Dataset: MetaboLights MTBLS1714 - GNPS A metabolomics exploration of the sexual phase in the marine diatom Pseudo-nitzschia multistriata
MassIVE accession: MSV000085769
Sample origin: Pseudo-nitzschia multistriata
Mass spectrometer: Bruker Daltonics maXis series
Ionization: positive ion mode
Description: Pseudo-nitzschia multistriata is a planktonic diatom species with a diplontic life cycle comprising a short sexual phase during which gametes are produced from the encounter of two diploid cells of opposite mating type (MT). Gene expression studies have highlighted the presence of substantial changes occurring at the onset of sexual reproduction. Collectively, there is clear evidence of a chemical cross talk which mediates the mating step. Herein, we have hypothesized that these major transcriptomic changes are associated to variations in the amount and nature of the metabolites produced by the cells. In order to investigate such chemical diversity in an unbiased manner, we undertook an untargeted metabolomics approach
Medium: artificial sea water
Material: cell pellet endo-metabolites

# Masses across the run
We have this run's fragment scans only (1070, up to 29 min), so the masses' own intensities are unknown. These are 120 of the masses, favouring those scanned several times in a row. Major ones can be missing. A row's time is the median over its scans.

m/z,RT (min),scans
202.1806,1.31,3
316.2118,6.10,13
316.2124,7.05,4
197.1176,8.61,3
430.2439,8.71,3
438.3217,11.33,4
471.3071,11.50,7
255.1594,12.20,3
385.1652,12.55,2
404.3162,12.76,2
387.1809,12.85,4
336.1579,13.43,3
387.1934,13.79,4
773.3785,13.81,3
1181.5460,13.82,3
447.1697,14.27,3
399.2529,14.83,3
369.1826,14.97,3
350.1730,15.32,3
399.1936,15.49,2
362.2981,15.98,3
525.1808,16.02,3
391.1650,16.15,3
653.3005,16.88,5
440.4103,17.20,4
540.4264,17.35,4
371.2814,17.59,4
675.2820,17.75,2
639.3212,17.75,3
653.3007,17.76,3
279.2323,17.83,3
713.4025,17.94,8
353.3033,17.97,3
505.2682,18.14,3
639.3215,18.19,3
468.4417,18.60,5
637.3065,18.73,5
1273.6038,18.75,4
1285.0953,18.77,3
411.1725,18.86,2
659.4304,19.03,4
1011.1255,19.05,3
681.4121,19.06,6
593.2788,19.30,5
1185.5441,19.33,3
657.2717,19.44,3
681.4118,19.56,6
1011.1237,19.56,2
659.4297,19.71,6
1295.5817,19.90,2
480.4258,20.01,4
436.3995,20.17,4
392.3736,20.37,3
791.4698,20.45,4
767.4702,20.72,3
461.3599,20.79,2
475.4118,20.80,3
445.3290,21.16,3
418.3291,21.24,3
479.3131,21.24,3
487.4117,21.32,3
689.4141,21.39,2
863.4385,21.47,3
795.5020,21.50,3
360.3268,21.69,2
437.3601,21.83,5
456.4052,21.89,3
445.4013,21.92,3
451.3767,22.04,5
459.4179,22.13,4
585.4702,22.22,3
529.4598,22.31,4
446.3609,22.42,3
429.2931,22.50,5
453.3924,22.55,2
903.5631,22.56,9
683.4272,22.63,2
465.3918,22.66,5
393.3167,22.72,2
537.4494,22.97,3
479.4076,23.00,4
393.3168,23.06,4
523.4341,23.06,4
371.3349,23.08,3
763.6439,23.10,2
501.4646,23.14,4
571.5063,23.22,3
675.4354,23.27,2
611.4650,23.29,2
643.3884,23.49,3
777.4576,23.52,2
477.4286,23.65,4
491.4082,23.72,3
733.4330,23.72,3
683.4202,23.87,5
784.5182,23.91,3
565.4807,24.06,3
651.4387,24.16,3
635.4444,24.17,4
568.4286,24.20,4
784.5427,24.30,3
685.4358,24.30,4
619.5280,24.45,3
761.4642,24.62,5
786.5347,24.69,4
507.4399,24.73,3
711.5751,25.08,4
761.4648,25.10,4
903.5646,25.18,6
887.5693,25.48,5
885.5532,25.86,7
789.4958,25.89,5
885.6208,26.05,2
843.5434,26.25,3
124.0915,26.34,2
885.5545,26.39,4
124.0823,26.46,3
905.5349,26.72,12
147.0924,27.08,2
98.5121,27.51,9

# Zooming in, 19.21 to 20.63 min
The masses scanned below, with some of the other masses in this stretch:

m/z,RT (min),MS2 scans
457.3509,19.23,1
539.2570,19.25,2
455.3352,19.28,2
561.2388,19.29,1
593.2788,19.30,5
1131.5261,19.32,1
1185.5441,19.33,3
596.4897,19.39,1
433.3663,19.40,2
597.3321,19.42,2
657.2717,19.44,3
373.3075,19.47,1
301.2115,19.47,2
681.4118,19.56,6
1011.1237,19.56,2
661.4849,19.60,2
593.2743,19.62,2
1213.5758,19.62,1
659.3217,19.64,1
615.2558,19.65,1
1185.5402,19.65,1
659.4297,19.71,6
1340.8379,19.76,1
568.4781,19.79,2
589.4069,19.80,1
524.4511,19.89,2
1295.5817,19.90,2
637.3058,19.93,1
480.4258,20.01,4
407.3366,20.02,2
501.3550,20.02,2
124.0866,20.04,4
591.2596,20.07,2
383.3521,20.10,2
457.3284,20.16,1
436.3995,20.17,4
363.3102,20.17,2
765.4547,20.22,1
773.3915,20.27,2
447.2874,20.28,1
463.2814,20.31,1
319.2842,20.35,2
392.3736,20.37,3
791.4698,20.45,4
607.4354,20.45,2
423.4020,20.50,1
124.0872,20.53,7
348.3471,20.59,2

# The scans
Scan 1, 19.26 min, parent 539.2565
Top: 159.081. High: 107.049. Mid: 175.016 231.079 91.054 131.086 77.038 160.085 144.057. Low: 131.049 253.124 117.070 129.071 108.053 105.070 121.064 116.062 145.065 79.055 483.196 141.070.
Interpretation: Fragments with one fitting formula: 131.086 C10H11+, 129.071 C10H9+, 117.070 C9H9+, 91.054 C7H7+, 77.038 C6H5+.

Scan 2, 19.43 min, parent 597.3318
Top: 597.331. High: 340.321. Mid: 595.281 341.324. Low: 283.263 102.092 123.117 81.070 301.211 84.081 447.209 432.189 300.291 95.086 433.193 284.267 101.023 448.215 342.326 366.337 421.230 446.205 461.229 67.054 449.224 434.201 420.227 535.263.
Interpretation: Fragments with one fitting formula: 123.117 C9H15+, 84.081 C5H10N+, 81.070 C6H9+.

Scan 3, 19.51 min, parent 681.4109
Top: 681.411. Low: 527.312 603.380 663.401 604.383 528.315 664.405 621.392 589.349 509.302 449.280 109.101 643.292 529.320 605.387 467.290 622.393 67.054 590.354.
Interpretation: [M+Na]+ of C42H58O6, probably Fucoxanthin, CC(=O)OC1CC(C)(C)C(=C=CC(C)=CC=CC(C)=CC=CC=C(C)C=CC=C(C)C(=O)CC23OC2(C)CC(O)CC3(C)C)C(C)(O)C1.
Chance of each structure for C42H58O6 [M+Na]+: Fucoxanthin, CC(=O)OC1CC(C)(C)C(=C=CC(C)=CC=CC(C)=CC=CC=C(C)C=CC=C(C)C(=O)CC23OC2(C)CC(O)CC3(C)C)C(C)(O)C1: 0.81; CC(=O)OC1CC(C)(C)C2(C=CC(C)=CC=CC(C)=CC=CC=C(C)C=CC=C(C)C(=O)CC34OC3(C)CC(O)CC4(C)C)OC2(C)C1: 0.03; something else: 0.16
Assigned peaks: m/z 681.411 C42H58NaO6+ (precursor); m/z 663.401 C42H56NaO5+ (loss of H2O); m/z 621.392 C40H54NaO4+ (loss of C2H4O2); m/z 603.380 C40H52NaO3+ (loss of C2H6O3); m/z 527.312 C33H44NaO4+ (loss of C9H14O2); m/z 509.302 C33H42NaO3+ (loss of C9H16O3); m/z 467.290 C31H40NaO2+; m/z 449.280 C31H38NaO+; m/z 109.101 C8H13+; m/z 67.054 C5H7+

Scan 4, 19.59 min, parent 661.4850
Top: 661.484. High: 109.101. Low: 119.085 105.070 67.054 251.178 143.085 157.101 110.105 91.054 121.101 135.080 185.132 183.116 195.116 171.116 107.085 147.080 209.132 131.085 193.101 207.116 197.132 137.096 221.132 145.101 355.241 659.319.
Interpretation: Fragments with one fitting formula: 171.116 C13H15+, 157.101 C12H13+, 145.101 C11H13+, 131.085 C10H11+, 119.085 C9H11+, 109.101 C8H13+, 107.085 C8H11+, 105.070 C8H9+, 91.054 C7H7+, 67.054 C5H7+. Candidate ion formulas, none certain: C43H65O5+ 0.12.

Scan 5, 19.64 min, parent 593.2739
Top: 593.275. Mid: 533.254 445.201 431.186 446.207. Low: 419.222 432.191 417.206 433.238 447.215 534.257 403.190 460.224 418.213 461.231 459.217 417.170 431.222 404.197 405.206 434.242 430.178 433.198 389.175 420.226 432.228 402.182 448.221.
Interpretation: Ion C35H37N4O5+, likely [M+H]+ of C35H36N4O5; structure open. This scan alone may not settle the call.
Assigned peaks: m/z 593.275 C35H37N4O5+ (precursor); m/z 533.254 C33H33N4O3+ (loss of C2H4O2); m/z 460.224 C27H30N3O4+ (loss of C8H7NO); m/z 447.215 C28H31O5+ (loss of C7H6N4); m/z 446.207 C26H28N3O4+ (loss of C9H9NO); m/z 432.228 C26H30N3O3+ (loss of C9H7NO2); m/z 432.191 C25H26N3O4+ (loss of C10H11NO); m/z 430.178 C25H24N3O4+ (loss of C10H13NO); m/z 418.213 C25H28N3O3+ (loss of C10H9NO2); m/z 404.197 C24H26N3O3+ (loss of C11H11NO2); m/z 402.182 C24H24N3O3+ (loss of C11H13NO2)

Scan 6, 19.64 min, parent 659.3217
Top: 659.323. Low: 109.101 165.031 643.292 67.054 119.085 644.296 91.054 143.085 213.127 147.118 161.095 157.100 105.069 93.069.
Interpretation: Fragments with one fitting formula: 147.118 C11H15+, 143.085 C11H11+, 119.085 C9H11+, 109.101 C8H13+, 93.069 C7H9+, 91.054 C7H7+, 67.054 C5H7+. Candidate ion formulas, none certain: C37H48NaO9+ 0.10.

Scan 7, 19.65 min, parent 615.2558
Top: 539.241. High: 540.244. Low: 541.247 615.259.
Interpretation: Comes out with scan 5, and together they fit one molecule, C35H36N4O5, as [M+H]+ there and [M+Na]+ here. That would make the ion C35H36N4NaO5+.
Assigned peaks: m/z 615.259 C35H36N4NaO5+ (precursor); m/z 539.241 C33H32N4NaO2+ (loss of C2H4O3)

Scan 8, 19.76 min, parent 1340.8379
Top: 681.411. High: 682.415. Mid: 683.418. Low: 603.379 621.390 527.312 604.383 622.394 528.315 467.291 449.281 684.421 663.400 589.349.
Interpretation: Ion formula probably C84H116NaO12+. The selected precursor is its M+1 isotope peak.

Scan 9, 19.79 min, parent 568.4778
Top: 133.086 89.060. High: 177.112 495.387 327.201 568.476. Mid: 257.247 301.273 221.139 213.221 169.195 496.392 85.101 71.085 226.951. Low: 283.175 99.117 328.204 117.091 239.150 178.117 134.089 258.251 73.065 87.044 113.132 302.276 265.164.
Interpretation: Ion C30H66NO8+, likely [M+NH4]+ of C30H62O8; structure open.
Chance of each structure for C30H62O8 [M+NH4]+: CCCCCCCCCCCCOCCOCCOCCOCCOCCOCCOCCOC(C)(C)C (in silico): 0.11; CCCCCCCCCCCCOCCOCCOCCOCCOCCOCCOCCOCCCC: 0.06; CCCCCCCCCCCCCCCCOCCOCCOCCOCCOCCOCCOCCO: 0.04; something else: 0.79
Assigned peaks: m/z 568.476 C30H66NO8+ (precursor); m/z 495.387 C26H55O8+ (loss of C4H11N); m/z 327.201 C14H31O8+; m/z 301.273 C18H37O3+; m/z 283.175 C12H27O7+; m/z 265.164 C12H25O6+; m/z 257.247 C16H33O2+; m/z 239.150 C10H23O6+; m/z 213.221 C14H29O+; m/z 169.195 C12H25+; m/z 117.091 C6H13O2+; m/z 113.132 C8H17+; m/z 99.117 C7H15+; m/z 87.044 C4H7O2+; m/z 85.101 C6H13+; m/z 73.065 C4H9O+; m/z 71.085 C5H11+

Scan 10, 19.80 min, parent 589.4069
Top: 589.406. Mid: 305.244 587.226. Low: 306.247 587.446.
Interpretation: Appears at about the same time as scan 9, and together they fit one molecule, C30H62O8, as [M+NH4]+ there and [M+K]+ here. So this ion is probably C30H62KO8+.

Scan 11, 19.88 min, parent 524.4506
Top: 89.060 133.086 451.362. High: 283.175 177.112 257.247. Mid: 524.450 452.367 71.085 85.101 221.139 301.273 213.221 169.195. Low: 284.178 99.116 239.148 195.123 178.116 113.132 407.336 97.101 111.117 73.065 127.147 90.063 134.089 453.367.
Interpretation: Ion C28H62NO7+, likely [M+NH4]+ of C28H58O7; structure open.
Chance of each structure for C28H58O7 [M+NH4]+: CCCCCCCCCCCCOCCOCCOCCOCCOCCOCCOC(C)(C)C (in silico): 0.12; something else: 0.88
Assigned peaks: m/z 524.450 C28H62NO7+ (precursor); m/z 451.362 C24H51O7+ (loss of C4H11N); m/z 407.336 C22H47O6+ (loss of C6H15NO); m/z 283.175 C12H27O7+; m/z 257.247 C16H33O2+; m/z 239.148 C10H23O6+; m/z 213.221 C14H29O+; m/z 195.123 C8H19O5+; m/z 169.195 C12H25+; m/z 127.147 C9H19+; m/z 113.132 C8H17+; m/z 111.117 C8H15+; m/z 99.116 C7H15+; m/z 97.101 C7H13+; m/z 85.101 C6H13+; m/z 73.065 C4H9O+; m/z 71.085 C5H11+

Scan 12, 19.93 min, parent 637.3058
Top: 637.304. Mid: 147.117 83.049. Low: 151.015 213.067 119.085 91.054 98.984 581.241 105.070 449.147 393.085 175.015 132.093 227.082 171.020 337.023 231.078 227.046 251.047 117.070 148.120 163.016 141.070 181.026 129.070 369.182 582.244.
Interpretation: Ion formula probably C33H51O8P2+.
Chance of each structure for C33H50O8P2 [M+H]+: CC(C)(C)c1ccc(OP2(=O)OCC3(CO2)COP(=O)(Oc2ccc(C(C)(C)C)cc2C(C)(C)C)OC3)c(C(C)(C)C)c1: 0.30; CC(C)(C)c1cccc(C(C)(C)C)c1OP1(=O)OCC2(CO1)COP(=O)(Oc1c(C(C)(C)C)cccc1C(C)(C)C)OC2 (in silico): 0.05; something else: 0.65
Assigned peaks: m/z 637.304 C33H51O8P2+ (precursor); m/z 581.241 C29H43O8P2+ (loss of C4H8); m/z 449.147 C19H31O8P2+ (loss of C14H20); m/z 393.085 C15H23O8P2+; m/z 369.182 C19H30O5P+; m/z 337.023 C11H15O8P2+; m/z 251.047 C12H12O4P+; m/z 231.078 C10H16O4P+; m/z 227.082 C11H16O3P+; m/z 227.046 C10H12O4P+; m/z 213.067 C10H14O3P+; m/z 181.026 C5H10O5P+; m/z 175.015 C6H8O4P+; m/z 171.020 C7H8O3P+; m/z 163.016 C5H8O4P+; m/z 151.015 C4H8O4P+; m/z 147.117 C11H15+; m/z 141.070 C11H9+; m/z 132.093 C10H12+•; m/z 129.070 C10H9+; m/z 119.085 C9H11+; m/z 117.070 C9H9+; m/z 105.070 C8H9+; m/z 98.984 H4O4P+; m/z 91.054 C7H7+; m/z 83.049 C5H7O+

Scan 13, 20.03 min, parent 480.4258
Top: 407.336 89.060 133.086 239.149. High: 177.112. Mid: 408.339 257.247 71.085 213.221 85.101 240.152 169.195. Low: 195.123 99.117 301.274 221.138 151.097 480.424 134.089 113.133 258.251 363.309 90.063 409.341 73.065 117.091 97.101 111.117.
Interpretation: [M+NH4]+ of C26H54O6; a weak lead is CCCCCCCCCCCCOCCOCCOCCOCCOCCOCCCC or something close to it.
Assigned peaks: m/z 480.424 C26H58NO6+ (precursor); m/z 407.336 C22H47O6+ (loss of C4H11N); m/z 363.309 C20H43O5+ (loss of C6H15NO); m/z 257.247 C16H33O2+; m/z 239.149 C10H23O6+; m/z 213.221 C14H29O+; m/z 195.123 C8H19O5+; m/z 169.195 C12H25+; m/z 151.097 C6H15O4+; m/z 113.133 C8H17+; m/z 99.117 C7H15+; m/z 85.101 C6H13+; m/z 71.085 C5H11+

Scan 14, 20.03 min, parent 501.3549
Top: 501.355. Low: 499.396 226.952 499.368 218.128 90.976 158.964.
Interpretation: Appears at about the same time as scan 13, and together they fit one molecule, C26H54O6, as [M+NH4]+ there and [M+K]+ here. So this ion is probably C26H54KO6+.

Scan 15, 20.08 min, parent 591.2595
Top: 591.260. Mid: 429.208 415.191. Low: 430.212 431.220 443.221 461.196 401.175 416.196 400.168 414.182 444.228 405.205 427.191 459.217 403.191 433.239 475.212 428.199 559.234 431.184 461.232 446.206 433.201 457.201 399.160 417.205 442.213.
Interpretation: Ion formula probably C35H35N4O5+.
Chance of each structure for C35H34N4O5 [M+H]+: C=CC1=C(C)c2cc3[nH]c(cc4nc(cc5[nH]c(cc1n2)c(C)c5C(=O)CC(=O)OC)C(CCC(=O)O)=C4C)c(C)c3C=C: 0.22; C=Cc1c(C)c2cc3nc(c4c5nc(cc6[nH]c(cc1[nH]2)c(C)c6CC)C(C)=C5C(=O)OC(=O)C4)C1(CC1CC(=O)O)C3C: 0.03; something else: 0.75
Assigned peaks: m/z 591.260 C35H35N4O5+ (precursor); m/z 559.234 C34H31N4O4+ (loss of CH4O); m/z 475.212 C30H27N4O2+ (loss of C5H8O3); m/z 461.196 C29H25N4O2+ (loss of C6H10O3); m/z 446.206 C26H28N3O4+ (loss of C9H7NO); m/z 444.228 C27H30N3O3+ (loss of C8H5NO2); m/z 442.213 C27H28N3O3+ (loss of C8H7NO2); m/z 431.220 C28H31O4+ (loss of C7H4N4O); m/z 431.184 C27H27O5+ (loss of C8H8N4); m/z 430.212 C26H28N3O3+ (loss of C9H7NO2); m/z 429.208 C29H25N4+ (loss of C6H10O5); m/z 417.205 C27H29O4+ (loss of C8H6N4O); m/z 414.182 C25H24N3O3+ (loss of C10H11NO2)

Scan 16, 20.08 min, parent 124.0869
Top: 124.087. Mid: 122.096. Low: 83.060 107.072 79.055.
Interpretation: Ion formula probably C6H10N3+. This scan alone may not settle the call.

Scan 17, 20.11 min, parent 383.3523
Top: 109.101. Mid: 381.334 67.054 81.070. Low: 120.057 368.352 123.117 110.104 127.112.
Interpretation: Ion C24H47O3+, likely [M+H]+ of C24H46O3; structure open.
Assigned peaks: m/z 127.112 C8H15O+; m/z 123.117 C9H15+; m/z 109.101 C8H13+; m/z 81.070 C6H9+; m/z 67.054 C5H7+

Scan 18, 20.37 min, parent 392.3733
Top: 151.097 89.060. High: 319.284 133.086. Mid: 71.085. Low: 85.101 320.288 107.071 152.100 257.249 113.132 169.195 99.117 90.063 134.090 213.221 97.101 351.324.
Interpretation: [M+NH4]+ of C22H46O4; a weak lead is 1-[2-[2-(2-hexoxyethoxy)ethoxy]ethoxy]decane, CCCCCCCCCCOCCOCCOCCOCCCCCC or something close to it. Likely class: Organooxygen compounds.
Assigned peaks: m/z 319.284 C18H39O4+ (loss of C4H11N); m/z 169.195 C12H25+; m/z 151.097 C6H15O4+; m/z 113.132 C8H17+; m/z 107.071 C4H11O3+; m/z 99.117 C7H15+; m/z 85.101 C6H13+; m/z 71.085 C5H11+

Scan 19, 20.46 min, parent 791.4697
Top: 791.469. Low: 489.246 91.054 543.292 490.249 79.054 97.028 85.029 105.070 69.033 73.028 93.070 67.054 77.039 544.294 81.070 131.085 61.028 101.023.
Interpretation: Fragments with one fitting formula: 131.085 C10H11+, 105.070 C8H9+, 101.023 C4H5O3+, 93.070 C7H9+, 91.054 C7H7+, 85.029 C4H5O2+, 81.070 C6H9+, 79.054 C6H7+, 77.039 C6H5+, 73.028 C3H5O2+, 67.054 C5H7+, 61.028 C2H5O2+.

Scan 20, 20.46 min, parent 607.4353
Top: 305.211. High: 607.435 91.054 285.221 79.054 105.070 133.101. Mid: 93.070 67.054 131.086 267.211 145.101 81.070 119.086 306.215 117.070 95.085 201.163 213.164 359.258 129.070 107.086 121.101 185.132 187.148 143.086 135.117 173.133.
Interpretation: Ion formula probably C39H59O5+.
Assigned peaks: m/z 607.435 C39H59O5+ (precursor); m/z 359.258 C23H35O3+; m/z 305.211 C19H29O3+; m/z 285.221 C20H29O+; m/z 267.211 C20H27+; m/z 213.164 C16H21+; m/z 201.163 C15H21+; m/z 187.148 C14H19+; m/z 185.132 C14H17+; m/z 173.133 C13H17+; m/z 145.101 C11H13+; m/z 143.086 C11H11+; m/z 135.117 C10H15+; m/z 133.101 C10H13+; m/z 131.086 C10H11+; m/z 129.070 C10H9+; m/z 121.101 C9H13+; m/z 119.086 C9H11+; m/z 117.070 C9H9+; m/z 107.086 C8H11+; m/z 105.070 C8H9+; m/z 95.085 C7H11+; m/z 93.070 C7H9+; m/z 91.054 C7H7+; m/z 81.070 C6H9+; m/z 79.054 C6H7+; m/z 67.054 C5H7+

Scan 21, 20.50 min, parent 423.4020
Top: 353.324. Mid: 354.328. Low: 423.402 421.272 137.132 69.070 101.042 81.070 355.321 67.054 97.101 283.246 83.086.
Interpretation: Fragments with one fitting formula: 137.132 C10H17+, 69.070 C5H9+.

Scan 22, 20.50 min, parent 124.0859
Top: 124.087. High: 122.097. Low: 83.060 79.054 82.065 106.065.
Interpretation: Ion C6H10N3+, likely [M+H]+ of C6H9N3; structure open.

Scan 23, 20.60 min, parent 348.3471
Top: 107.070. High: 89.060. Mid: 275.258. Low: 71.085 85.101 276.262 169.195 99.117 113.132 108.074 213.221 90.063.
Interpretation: Ion C20H46NO3+, likely [M+NH4]+ of C20H42O3; structure open.
Chance of each structure for C20H42O3 [M+NH4]+: 2-(2-hexadecoxyethoxy)ethanol, CCCCCCCCCCCCCCCCOCCOCCO: 0.45; something else: 0.55
Assigned peaks: m/z 275.258 C16H35O3+ (loss of C4H11N); m/z 169.195 C12H25+; m/z 107.070 C4H11O3+; m/z 99.117 C7H15+; m/z 85.101 C6H13+; m/z 71.085 C5H11+

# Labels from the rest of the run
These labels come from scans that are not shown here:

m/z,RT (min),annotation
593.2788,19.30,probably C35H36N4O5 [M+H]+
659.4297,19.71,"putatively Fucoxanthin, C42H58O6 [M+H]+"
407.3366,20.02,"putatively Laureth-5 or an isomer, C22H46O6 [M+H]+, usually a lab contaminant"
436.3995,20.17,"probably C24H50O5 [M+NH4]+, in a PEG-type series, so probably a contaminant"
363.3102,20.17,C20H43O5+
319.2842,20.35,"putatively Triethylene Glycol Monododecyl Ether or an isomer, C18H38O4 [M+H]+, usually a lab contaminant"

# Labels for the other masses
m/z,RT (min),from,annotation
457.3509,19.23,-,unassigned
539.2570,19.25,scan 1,unassigned
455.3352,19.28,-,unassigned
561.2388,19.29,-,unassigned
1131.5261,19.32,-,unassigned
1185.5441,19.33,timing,probably [2M+H]+ of the molecule that gives 593.2788 (C35H36N4O5)
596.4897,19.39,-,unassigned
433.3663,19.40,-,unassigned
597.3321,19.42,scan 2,unassigned
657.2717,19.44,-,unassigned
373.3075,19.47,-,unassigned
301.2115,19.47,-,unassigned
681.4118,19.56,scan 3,"likely Fucoxanthin, C42H58O6 [M+Na]+"
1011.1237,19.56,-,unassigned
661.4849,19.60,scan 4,unassigned
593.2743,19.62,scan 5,probably C35H36N4O5 [M+H]+
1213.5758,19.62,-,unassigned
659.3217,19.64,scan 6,unassigned
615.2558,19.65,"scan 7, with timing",probably [M+Na]+ of the molecule that gives 593.2743 (C35H36N4O5)
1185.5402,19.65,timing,probably [2M+H]+ of the molecule that gives 593.2743 (C35H36N4O5)
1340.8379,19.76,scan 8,perhaps an isotope peak of C84H116NaO12+
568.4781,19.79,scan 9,"probably C30H62O8 [M+NH4]+, in a PEG-type series, so probably a contaminant"
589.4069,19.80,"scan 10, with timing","probably [M+K]+ of the molecule that gives 568.4781 (C30H62O8), in a PEG-type series, so probably a contaminant"
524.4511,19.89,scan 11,"probably C28H58O7 [M+NH4]+, in a PEG-type series, so probably a contaminant"
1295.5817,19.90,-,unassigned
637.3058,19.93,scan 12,tentatively C33H51O8P2+
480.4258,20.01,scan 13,"tentatively CCCCCCCCCCCCOCCOCCOCCOCCOCCOCCCC or an isomer, C26H54O6 [M+NH4]+, usually a lab contaminant"
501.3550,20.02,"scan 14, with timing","probably [M+K]+ of the molecule that gives 480.4258 (tentatively CCCCCCCCCCCCOCCOCCOCCOCCOCCOCCCC or an isomer), usually a lab contaminant"
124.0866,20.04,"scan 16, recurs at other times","tentatively C6H10N3+ (perhaps background, or a peak's tail)"
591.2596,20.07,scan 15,tentatively C35H35N4O5+
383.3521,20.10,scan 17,probably C24H46O3 [M+H]+
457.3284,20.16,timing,"probably [M+K]+ of the molecule that gives 436.3995 (C24H50O5), in a PEG-type series, so probably a contaminant"
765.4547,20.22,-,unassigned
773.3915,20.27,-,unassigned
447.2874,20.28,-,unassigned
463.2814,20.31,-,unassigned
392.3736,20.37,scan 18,"tentatively 1-[2-[2-(2-hexoxyethoxy)ethoxy]ethoxy]decane or an isomer, C22H46O4 [M+NH4]+, usually a lab contaminant"
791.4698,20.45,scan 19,unassigned
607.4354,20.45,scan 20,tentatively C39H59O5+
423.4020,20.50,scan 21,unassigned
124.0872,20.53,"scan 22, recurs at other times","probably C6H9N3 [M+H]+ (perhaps background, or a peak's tail)"
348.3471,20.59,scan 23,"probably C20H42O3 [M+NH4]+, in a PEG-type series, so probably a contaminant"

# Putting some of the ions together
- At 19.30 min, 2 masses probably come from one molecule, C35H36N4O5: 593.2788 [M+H]+ and 1185.5441 [2M+H]+.
- At 19.62 min, 3 masses probably come from one molecule, C35H36N4O5: 593.2743 [M+H]+, 615.2558 [M+Na]+ and 1185.5402 [2M+H]+.
- At 19.79 min, 2 masses probably come from one molecule, C30H62O8, in a PEG-type series, so probably a contaminant: 568.4781 [M+NH4]+ and 589.4069 [M+K]+.
- At 20.01 min, 2 masses probably come from one molecule, tentatively CCCCCCCCCCCCOCCOCCOCCOCCOCCOCCCC or an isomer (C26H54O6), usually a lab contaminant: 480.4258 [M+NH4]+ and 501.3550 [M+K]+.
- At 20.17 min, 2 masses probably come from one molecule, C24H50O5, in a PEG-type series, so probably a contaminant: 436.3995 [M+NH4]+ and 457.3284 [M+K]+.